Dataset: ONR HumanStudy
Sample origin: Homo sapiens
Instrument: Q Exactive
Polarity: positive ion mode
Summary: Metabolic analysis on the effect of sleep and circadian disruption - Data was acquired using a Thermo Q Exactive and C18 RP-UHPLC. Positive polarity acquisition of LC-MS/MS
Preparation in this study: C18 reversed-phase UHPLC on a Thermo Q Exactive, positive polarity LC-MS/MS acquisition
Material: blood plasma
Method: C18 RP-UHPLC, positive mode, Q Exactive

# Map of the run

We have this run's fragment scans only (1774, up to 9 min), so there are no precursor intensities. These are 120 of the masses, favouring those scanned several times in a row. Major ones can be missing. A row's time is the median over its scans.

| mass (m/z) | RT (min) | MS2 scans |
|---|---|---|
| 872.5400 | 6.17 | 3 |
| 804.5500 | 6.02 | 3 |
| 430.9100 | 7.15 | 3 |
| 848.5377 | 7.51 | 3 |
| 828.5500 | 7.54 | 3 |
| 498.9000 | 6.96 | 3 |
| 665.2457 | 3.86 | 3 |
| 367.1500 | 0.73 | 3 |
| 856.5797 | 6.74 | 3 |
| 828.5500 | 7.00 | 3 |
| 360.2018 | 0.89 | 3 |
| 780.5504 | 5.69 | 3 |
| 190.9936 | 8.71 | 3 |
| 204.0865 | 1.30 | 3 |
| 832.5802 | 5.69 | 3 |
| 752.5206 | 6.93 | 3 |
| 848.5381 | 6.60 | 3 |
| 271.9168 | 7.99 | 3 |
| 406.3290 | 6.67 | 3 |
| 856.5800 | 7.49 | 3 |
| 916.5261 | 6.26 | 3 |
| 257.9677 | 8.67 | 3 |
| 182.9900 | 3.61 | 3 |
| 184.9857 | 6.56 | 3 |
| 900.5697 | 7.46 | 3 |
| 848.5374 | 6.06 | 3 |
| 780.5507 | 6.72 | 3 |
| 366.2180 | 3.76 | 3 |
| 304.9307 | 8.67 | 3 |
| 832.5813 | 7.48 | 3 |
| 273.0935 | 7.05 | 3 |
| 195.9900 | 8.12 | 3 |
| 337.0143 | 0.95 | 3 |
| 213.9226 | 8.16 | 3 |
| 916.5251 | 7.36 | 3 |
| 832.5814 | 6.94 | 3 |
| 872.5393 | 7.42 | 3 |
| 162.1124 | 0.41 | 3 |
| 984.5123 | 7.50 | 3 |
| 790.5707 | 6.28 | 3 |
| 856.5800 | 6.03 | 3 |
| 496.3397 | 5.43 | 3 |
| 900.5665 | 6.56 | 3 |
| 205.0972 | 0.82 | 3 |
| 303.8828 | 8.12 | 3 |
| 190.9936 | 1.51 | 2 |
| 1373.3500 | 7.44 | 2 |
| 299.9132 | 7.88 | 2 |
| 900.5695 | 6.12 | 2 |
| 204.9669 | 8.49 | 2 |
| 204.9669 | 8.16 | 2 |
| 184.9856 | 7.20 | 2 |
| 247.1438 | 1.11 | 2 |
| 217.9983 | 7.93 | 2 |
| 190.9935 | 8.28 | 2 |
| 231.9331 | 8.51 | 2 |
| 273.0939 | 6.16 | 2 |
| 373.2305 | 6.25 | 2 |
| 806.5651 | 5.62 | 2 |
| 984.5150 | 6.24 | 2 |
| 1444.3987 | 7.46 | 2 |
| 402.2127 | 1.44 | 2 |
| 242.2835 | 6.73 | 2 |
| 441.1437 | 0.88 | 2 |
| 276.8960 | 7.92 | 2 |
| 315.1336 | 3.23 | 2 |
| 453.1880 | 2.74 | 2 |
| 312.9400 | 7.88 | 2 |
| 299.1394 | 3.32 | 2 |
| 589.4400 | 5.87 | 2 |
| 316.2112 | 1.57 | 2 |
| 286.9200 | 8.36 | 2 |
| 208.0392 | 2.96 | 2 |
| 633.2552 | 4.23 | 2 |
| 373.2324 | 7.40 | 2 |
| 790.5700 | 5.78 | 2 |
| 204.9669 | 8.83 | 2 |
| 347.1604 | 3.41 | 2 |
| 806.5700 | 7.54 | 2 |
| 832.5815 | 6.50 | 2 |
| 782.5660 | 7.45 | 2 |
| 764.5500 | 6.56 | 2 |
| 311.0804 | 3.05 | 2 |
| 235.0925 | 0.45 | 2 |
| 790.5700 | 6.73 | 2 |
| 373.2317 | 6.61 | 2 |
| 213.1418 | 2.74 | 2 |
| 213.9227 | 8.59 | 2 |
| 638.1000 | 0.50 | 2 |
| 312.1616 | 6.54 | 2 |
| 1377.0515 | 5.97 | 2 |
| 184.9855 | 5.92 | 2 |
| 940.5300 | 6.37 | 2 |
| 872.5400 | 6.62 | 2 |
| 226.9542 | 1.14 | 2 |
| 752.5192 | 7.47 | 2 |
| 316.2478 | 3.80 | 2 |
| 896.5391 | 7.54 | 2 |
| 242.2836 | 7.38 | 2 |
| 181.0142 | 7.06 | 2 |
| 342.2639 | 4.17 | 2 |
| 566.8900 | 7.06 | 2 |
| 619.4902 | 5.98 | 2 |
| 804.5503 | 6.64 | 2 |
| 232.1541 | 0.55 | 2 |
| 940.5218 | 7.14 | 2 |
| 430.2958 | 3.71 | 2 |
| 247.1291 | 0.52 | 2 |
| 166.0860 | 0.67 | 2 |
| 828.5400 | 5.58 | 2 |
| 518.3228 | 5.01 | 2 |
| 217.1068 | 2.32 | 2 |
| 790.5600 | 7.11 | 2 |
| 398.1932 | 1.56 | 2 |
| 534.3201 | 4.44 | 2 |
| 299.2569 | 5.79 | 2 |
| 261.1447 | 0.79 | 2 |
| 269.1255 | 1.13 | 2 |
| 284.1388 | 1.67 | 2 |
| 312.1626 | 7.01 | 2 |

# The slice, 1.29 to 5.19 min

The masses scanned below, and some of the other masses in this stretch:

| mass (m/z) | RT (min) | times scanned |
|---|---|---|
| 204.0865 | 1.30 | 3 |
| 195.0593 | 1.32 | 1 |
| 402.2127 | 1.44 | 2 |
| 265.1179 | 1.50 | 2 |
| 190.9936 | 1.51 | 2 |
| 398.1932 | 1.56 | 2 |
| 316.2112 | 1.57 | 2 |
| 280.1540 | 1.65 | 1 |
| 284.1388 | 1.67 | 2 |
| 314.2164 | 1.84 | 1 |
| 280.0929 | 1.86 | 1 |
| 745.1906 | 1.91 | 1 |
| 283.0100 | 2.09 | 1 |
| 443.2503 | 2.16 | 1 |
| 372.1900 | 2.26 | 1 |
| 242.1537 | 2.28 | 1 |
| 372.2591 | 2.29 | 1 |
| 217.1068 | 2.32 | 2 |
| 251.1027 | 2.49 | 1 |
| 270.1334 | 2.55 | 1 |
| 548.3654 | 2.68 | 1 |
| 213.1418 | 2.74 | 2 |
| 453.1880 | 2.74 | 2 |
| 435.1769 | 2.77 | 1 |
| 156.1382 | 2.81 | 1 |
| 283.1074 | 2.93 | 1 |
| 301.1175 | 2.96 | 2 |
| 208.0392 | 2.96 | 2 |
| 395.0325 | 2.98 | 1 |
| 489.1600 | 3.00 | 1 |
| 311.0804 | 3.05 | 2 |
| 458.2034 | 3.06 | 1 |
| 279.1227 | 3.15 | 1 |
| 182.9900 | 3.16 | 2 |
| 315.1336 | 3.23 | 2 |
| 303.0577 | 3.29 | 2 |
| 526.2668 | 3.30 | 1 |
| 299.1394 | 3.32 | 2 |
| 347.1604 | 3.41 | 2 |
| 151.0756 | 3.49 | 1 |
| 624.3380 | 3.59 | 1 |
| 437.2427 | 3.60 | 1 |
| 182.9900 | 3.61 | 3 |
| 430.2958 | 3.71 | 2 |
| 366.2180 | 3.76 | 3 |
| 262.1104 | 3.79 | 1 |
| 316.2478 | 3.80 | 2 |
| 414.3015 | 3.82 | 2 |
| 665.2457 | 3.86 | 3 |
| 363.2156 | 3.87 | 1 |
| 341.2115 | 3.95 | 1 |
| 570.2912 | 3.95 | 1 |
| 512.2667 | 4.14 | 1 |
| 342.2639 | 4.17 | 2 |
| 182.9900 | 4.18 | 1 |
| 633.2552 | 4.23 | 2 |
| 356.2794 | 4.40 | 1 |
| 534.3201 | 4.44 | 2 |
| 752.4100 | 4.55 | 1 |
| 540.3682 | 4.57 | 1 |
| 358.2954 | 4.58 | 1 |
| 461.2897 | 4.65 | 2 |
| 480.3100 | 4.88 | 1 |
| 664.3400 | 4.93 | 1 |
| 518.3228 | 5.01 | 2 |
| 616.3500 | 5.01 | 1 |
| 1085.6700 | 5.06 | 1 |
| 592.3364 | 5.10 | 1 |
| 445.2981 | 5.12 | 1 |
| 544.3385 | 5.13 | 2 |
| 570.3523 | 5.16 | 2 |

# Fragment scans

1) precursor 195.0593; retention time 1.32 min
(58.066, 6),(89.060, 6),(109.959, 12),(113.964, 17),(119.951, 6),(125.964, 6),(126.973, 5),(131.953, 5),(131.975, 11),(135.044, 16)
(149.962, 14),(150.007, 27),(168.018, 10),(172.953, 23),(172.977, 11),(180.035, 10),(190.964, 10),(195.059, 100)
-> Unassigned.

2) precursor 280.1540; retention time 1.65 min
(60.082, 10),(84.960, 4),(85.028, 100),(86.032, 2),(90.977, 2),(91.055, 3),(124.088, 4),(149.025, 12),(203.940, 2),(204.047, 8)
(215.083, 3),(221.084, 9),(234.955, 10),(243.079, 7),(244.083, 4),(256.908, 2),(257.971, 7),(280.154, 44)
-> Composition C15H22NO4+; not identified further.
Annotated peaks:
  280.154 C15H22NO4+ (precursor)
  85.028 C4H5O2+
  60.082 C3H10N+

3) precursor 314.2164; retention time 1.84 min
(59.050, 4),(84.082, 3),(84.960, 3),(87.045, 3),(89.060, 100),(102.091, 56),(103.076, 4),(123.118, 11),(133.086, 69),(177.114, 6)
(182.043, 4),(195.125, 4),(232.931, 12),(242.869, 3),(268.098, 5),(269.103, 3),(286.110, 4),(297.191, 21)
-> Composition C13H32NO7+; not identified further.
Annotated peaks:
  297.191 C13H29O7+ loss of NH3
  133.086 C6H13O3+
  103.076 C5H11O2+
  89.060 C4H9O2+

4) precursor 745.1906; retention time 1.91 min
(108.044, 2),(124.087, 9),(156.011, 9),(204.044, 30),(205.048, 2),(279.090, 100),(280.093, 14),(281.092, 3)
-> Formula only (level 4): ion C22H41N4O22S+; adduct uncertain.
Annotated peaks:
  156.011 C6H6NO2S+
  124.087 C6H10N3+

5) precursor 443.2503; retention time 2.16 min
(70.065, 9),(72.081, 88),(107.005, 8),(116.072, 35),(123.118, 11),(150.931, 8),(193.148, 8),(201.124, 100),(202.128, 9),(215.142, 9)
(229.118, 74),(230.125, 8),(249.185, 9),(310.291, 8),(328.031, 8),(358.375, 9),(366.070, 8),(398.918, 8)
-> Ion C20H35N4O7+, likely [M+H]+ of C20H34N4O7; structure open.
Annotated peaks:
  249.185 C16H25O2+
  229.118 C10H17N2O4+
  215.142 C15H19O+
  201.124 C9H17N2O3+
  72.081 C4H10N+
  70.065 C4H8N+
Structure candidates for C20H34N4O7 [M+H]+, most likely first:
  CC(C)CC(NC(=O)C(N)CC(=O)O)C(=O)NC(C(=O)N1CCCC1C(=O)O)C(C)C (in silico) 6%
  CCC(C)C(NC(=O)C(N)CC(=O)O)C(=O)NC(C(=O)N1CCCC1C(=O)O)C(C)C (in silico) 4%
  other 90%

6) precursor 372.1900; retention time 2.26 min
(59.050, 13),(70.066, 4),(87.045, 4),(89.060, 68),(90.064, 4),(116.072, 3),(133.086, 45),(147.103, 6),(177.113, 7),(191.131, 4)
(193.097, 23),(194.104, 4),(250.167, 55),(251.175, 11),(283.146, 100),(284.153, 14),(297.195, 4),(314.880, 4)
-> Fragments with one fitting formula: 89.060 C4H9O2+, 59.050 C3H7O+. Possible markers: 89.060 (polyethylene glycol unit).

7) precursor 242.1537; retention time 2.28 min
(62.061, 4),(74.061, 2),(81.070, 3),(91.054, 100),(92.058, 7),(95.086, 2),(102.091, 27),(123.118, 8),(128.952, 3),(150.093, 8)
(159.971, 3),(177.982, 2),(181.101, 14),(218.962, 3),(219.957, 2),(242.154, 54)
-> Composition C16H20NO+; not identified further. Likely class: Benzene and substituted derivatives.
Annotated peaks:
  242.154 C16H20NO+ (precursor)
  181.101 C14H13+ loss of C2H7NO
  102.091 C5H12NO+
  91.054 C7H7+
  62.061 C2H8NO+

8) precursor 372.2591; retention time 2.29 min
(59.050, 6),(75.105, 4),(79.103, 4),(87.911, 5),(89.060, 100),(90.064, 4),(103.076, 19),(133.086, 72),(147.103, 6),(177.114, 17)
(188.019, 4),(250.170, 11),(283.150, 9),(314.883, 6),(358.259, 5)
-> Ion C16H38NO8+, likely [M+NH4]+ of C16H34O8; structure open. Likely class: Organooxygen compounds.
Annotated peaks:
  177.114 C11H15NO+•
  133.086 C6H13O3+
  103.076 C5H11O2+
  89.060 C4H9O2+
  59.050 C3H7O+
Structure candidates for C16H34O8 [M+NH4]+, most likely first:
  COCCOCCOCCOCCOCCOCCOCCOC 8%
  CC(O)COC(C)COCCOCCOCCOCCOCCO (in silico) 6%
  OCCCOCCOCCOCCOCCOCCOCCCO 4%
  other 82%

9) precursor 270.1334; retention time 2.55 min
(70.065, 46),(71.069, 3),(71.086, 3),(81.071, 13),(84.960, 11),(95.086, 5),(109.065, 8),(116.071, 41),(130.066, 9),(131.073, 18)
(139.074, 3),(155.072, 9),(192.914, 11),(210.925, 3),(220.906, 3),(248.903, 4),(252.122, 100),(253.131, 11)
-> Ion C13H20NO5+, likely [M+H]+ of C13H19NO5; structure open.
Annotated peaks:
  253.131 C13H19NO4+•
  252.122 C13H18NO4+ loss of H2O
  131.073 C9H9N+•
  116.071 C5H10NO2+
  109.065 C7H9O+
  95.086 C7H11+
  81.071 C6H9+
  70.065 C4H8N+
Structure candidates for C13H19NO5 [M+H]+, most likely first:
  O=C(O)C1CCCCC1C(=O)N1CCCC1C(=O)O (in silico) 18%
  other 82%

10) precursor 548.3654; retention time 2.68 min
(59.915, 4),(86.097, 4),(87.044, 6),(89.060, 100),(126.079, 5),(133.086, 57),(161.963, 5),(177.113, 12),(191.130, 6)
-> Ion C24H54NO12+, likely [M+NH4]+ of C24H50O12; structure open.
Annotated peaks:
  177.113 C8H17O4+
  133.086 C6H13O3+
  89.060 C4H9O2+
  87.044 C4H7O2+
Structure candidates for C24H50O12 [M+NH4]+, most likely first:
  CCOCCOCCOCCOCCOCCOCCOCCOCCOCCOCCOCCO (in silico) 13%
  other 87%

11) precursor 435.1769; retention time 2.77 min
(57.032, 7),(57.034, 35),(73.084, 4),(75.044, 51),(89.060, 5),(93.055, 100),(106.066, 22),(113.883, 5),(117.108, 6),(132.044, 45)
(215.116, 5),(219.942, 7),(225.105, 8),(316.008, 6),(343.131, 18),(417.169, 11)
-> Ion C21H27N2O8+, likely [M+H]+ of C21H26N2O8; structure open.
Annotated peaks:
  132.044 C8H6NO+
  106.066 C7H8N+
  93.055 C3H9O3+
  89.060 C4H9O2+
  75.044 C3H7O2+
  57.034 C3H5O+
Structure candidates for C21H26N2O8 [M+H]+, most likely first:
  O=C(Nc1ccc(Cc2ccc(NC(=O)OCC(O)CO)cc2)cc1)OCC(O)CO (in silico) 22%
  O=C(Nc1ccc(Cc2ccc(NC(=O)OC(CO)CO)cc2)cc1)OC(CO)CO 8%
  other 70%

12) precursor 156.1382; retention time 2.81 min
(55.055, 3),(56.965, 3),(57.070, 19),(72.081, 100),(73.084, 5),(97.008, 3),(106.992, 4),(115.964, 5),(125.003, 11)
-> Composition C9H18NO+; not identified further.
Annotated peaks:
  72.081 C4H10N+ loss of C5H8O
  57.070 C4H9+ loss of C5H9NO

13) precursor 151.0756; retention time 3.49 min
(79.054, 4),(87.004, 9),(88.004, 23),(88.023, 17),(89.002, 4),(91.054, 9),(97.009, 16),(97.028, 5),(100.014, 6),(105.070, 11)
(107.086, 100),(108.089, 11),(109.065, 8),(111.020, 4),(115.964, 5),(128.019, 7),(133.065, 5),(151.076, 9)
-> Ion C9H11O2+, likely [M+H]+ of C9H10O2; structure open.
Annotated peaks:
  151.076 C9H11O2+ (precursor)
  133.065 C9H9O+ loss of H2O
  109.065 C7H9O+ loss of C2H2O
  107.086 C8H11+ loss of CO2
  105.070 C8H9+ loss of CH2O2
  97.028 C5H5O2+ loss of C4H6
  91.054 C7H7+ loss of C2H4O2
Structure candidates for C9H10O2 [M+H]+, most likely first:
  3,4-Dimethylbenzoic acid, Cc1ccc(C(=O)O)cc1C 21%
  2,3-dimethylbenzoic acid, Cc1cccc(C(=O)O)c1C 8%
  3,5-dimethylbenzoic acid, Cc1cc(C)cc(C(=O)O)c1 8%
  2,4-dimethylbenzoic acid, Cc1ccc(C(=O)O)c(C)c1 5%
  other 58%

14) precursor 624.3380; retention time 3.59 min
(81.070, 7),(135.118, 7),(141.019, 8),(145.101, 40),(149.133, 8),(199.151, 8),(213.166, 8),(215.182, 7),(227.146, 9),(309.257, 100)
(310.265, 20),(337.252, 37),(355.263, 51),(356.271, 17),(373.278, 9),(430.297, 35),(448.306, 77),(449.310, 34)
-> Ion C32H50NO11+, likely [M+H]+ of C32H49NO11; structure open.
Annotated peaks:
  448.306 C26H42NO5+
  430.297 C26H40NO4+
  356.271 C24H36O2+•
  355.263 C24H35O2+
  337.252 C24H33O+
  310.265 C23H34+•
  309.257 C23H33+
  149.133 C11H17+
  145.101 C11H13+
  81.070 C6H9+

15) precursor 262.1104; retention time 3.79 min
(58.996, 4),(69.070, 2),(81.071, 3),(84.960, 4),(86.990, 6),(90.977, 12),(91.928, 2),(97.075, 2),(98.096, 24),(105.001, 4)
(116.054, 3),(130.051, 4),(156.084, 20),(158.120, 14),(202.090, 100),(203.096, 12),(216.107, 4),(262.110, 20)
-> Ion C11H20NO4S+, likely [M+H]+ of C11H19NO4S; structure open.
Annotated peaks:
  262.110 C11H20NO4S+ (precursor)
  202.090 C9H16NO2S+ loss of C2H4O2
  156.084 C8H14NS+
  98.096 C6H12N+
  86.990 C3H3OS+

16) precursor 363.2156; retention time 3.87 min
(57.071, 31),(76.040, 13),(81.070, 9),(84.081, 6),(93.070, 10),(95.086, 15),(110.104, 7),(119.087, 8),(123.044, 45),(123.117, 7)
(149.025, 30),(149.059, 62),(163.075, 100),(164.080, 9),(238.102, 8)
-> Composition C21H31O5+; not identified further.
Annotated peaks:
  163.075 C10H11O2+
  149.059 C9H9O2+
  123.117 C9H15+
  123.044 C7H7O2+
  95.086 C7H11+
  93.070 C7H9+
  81.070 C6H9+
  57.071 C4H9+

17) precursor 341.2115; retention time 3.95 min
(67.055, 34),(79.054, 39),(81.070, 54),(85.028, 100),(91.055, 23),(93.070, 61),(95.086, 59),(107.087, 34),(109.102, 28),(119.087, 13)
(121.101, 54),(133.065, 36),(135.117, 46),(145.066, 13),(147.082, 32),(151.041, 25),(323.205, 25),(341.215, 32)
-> Composition C22H29O3+; not identified further.
Annotated peaks:
  135.117 C10H15+
  133.065 C9H9O+
  121.101 C9H13+
  95.086 C7H11+
  93.070 C7H9+
  91.055 C7H7+
  85.028 C4H5O2+
  81.070 C6H9+
  79.054 C6H7+
  67.055 C5H7+

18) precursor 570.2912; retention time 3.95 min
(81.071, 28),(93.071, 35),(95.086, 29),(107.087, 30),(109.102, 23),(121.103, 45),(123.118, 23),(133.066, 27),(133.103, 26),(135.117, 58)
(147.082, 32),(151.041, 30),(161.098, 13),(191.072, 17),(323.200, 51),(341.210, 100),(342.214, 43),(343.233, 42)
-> Tentative composition C28H44NO11+. Another ion of the same compound would help confirm this.
Annotated peaks:
  341.210 C22H29O3+
  135.117 C10H15+
  95.086 C7H11+
  93.071 C7H9+
  81.071 C6H9+

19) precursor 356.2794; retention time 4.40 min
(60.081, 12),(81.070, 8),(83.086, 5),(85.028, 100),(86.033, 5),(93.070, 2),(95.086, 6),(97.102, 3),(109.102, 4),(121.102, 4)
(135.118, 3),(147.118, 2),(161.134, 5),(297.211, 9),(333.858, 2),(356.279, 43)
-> Ion C20H38NO4+, likely [M+H]+ of C20H37NO4; structure open.
Annotated peaks:
  356.279 C20H38NO4+ (precursor)
  109.102 C8H13+
  95.086 C7H11+
  85.028 C4H5O2+
  83.086 C6H11+
  81.070 C6H9+
  60.081 C3H10N+

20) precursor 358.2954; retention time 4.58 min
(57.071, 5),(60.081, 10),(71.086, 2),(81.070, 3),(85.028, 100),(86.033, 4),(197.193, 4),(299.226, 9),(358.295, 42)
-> Composition C20H40NO4+; not identified further. Likely class: Fatty Acyls.
Annotated peaks:
  358.295 C20H40NO4+ (precursor)
  85.028 C4H5O2+
  60.081 C3H10N+
  57.071 C4H9+

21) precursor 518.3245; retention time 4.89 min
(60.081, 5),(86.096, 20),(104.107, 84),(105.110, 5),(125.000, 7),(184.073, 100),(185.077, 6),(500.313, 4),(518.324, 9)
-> Fragments are those of a lysophosphatidylcholine. Mass fits LPC 18:3, C26H48NO7P, as [M+H]+.
Annotated peaks:
  518.324 C26H49NO7P+ (precursor)
  184.073 C5H15NO4P+
  125.000 C2H6O4P+
  104.107 C5H14NO+
  86.096 C5H12N+
  60.081 C3H10N+

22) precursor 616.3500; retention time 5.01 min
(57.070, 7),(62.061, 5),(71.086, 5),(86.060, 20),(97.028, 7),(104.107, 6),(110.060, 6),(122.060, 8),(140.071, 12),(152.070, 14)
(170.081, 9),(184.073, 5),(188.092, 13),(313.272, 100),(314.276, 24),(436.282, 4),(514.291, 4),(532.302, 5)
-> Ion C27H55NO12P+, likely [M+H]+ of C27H54NO12P; structure open. Likely class: Glycerophospholipids.
Annotated peaks:
  532.302 C26H47NO8P+
  514.291 C26H45NO7P+
  436.282 C21H43NO6P+
  313.272 C19H37O3+
  188.092 C8H14NO4+
  184.073 C5H15NO4P+
  170.081 C8H12NO3+
  152.070 C8H10NO2+
  140.071 C7H10NO2+
  122.060 C7H8NO+
  110.060 C6H8NO+
  104.107 C5H14NO+
  97.028 C5H5O2+
  86.060 C4H8NO+
  71.086 C5H11+
  62.061 C2H8NO+
  57.070 C4H9+

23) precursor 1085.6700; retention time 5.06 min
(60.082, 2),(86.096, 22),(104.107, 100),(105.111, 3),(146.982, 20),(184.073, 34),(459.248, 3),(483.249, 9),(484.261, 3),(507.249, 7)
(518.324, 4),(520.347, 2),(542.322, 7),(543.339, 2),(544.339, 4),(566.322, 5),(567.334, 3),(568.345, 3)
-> Fragments with one fitting formula: 104.107 C5H14NO+, 86.096 C5H12N+. Possible markers: 104.107 (choline).

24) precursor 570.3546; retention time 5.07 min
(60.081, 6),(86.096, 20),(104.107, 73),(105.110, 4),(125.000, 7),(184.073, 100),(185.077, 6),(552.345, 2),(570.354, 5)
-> LPC 22:5, C30H52NO7P, [M+H]+; lysophosphatidylcholine by its class-specific fragments.
Annotated peaks:
  570.354 C30H53NO7P+ (precursor)
  184.073 C5H15NO4P+
  125.000 C2H6O4P+
  104.107 C5H14NO+
  86.096 C5H12N+
  60.081 C3H10N+

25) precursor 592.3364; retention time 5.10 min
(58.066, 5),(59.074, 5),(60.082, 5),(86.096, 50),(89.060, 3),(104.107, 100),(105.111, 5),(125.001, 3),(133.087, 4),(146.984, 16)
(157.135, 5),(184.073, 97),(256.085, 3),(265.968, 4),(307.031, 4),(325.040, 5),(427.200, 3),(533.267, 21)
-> Appears at about the same time as scan 24, and the two masses fit one molecule, C30H52NO7P, as [M+H]+ there and [M+Na]+ here. So this ion is probably C30H52NNaO7P+.
Annotated peaks:
  533.267 C27H43NaO7P+ loss of C3H9N
  146.984 C4H4O4P+
  104.107 C5H14NO+
  86.096 C5H12N+
  60.082 C3H10N+
  58.066 C3H8N+

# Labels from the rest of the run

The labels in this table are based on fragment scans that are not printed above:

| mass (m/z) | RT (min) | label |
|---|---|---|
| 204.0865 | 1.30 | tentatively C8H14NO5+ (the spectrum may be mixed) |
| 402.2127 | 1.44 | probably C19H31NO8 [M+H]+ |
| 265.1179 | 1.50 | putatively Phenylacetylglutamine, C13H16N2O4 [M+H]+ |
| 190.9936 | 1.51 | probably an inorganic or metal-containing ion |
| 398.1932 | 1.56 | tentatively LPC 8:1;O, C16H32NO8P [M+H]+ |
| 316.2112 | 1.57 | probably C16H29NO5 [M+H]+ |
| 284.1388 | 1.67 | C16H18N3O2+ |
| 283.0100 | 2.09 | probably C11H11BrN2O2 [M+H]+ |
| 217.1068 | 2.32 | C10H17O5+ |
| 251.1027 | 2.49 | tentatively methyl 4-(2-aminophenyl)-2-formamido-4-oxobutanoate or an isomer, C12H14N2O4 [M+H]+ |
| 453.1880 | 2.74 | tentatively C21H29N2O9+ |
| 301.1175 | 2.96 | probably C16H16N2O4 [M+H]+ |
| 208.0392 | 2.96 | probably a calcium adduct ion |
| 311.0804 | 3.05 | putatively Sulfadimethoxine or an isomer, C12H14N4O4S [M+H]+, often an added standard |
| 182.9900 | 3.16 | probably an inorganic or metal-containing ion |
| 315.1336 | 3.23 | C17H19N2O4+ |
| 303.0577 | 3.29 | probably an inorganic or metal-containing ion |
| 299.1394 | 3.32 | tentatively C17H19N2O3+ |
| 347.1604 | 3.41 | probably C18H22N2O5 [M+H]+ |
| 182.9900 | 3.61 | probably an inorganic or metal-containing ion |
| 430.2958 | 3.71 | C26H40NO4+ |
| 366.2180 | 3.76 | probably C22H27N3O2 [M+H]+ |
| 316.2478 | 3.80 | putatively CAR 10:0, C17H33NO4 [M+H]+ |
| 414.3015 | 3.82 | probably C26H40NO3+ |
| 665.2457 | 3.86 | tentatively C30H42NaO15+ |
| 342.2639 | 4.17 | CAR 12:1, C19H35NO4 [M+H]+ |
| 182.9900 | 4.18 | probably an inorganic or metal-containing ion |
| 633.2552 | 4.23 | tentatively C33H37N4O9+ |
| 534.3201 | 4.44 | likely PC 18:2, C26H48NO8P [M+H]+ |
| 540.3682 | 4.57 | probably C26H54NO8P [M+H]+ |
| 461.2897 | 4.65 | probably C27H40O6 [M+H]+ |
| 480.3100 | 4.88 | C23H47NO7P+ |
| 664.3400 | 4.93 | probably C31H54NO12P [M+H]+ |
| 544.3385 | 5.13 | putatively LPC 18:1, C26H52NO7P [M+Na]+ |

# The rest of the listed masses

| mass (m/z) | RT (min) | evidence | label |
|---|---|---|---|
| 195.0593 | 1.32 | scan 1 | unassigned |
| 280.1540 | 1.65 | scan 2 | C15H22NO4+ |
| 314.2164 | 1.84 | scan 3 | C13H32NO7+ |
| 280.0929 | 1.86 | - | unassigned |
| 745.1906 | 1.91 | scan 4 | C22H41N4O22S+ |
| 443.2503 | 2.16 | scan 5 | probably C20H34N4O7 [M+H]+ |
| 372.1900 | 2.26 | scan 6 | unassigned |
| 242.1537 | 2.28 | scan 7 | C16H20NO+ |
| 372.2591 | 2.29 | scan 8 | probably C16H34O8 [M+NH4]+ |
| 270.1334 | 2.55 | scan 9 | probably C13H19NO5 [M+H]+ |
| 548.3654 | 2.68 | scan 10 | probably C24H50O12 [M+NH4]+ |
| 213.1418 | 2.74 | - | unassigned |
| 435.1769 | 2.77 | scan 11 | probably C21H26N2O8 [M+H]+ |
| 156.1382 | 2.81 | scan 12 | C9H18NO+ |
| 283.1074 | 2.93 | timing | probably [M+H-H2O]+ of the molecule that gives 301.1175 (C16H16N2O4) |
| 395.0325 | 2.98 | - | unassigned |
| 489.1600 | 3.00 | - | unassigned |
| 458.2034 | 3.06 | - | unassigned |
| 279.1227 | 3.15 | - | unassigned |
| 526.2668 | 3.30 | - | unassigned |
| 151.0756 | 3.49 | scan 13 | probably C9H10O2 [M+H]+ |
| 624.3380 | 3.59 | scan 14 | probably C32H49NO11 [M+H]+ |
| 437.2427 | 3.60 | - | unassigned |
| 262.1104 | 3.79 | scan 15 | probably C11H19NO4S [M+H]+ |
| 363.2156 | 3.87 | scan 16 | C21H31O5+ |
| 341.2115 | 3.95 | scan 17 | C22H29O3+ |
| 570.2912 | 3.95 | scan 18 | tentatively C28H44NO11+ |
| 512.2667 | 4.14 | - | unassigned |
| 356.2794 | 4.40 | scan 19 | probably C20H37NO4 [M+H]+ |
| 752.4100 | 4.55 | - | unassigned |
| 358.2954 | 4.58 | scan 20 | C20H40NO4+ |
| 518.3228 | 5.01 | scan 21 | LPC 18:3, C26H48NO7P [M+H]+ |
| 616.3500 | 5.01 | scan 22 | probably C27H54NO12P [M+H]+ |
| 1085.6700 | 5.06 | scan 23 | unassigned |
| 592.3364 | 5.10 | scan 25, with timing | probably [M+Na]+ of the molecule that gives 570.3523 (LPC 22:5) |
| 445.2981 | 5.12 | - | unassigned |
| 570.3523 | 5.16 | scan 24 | LPC 22:5, C30H52NO7P [M+H]+ |

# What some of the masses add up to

- At 2.96 min, 2 masses probably come from one molecule, C16H16N2O4: 301.1175 [M+H]+ and 283.1074 [M+H-H2O]+.
- At 5.16 min, 2 masses probably come from one molecule, LPC 22:5 (C30H52NO7P): 570.3523 [M+H]+ and 592.3364 [M+Na]+.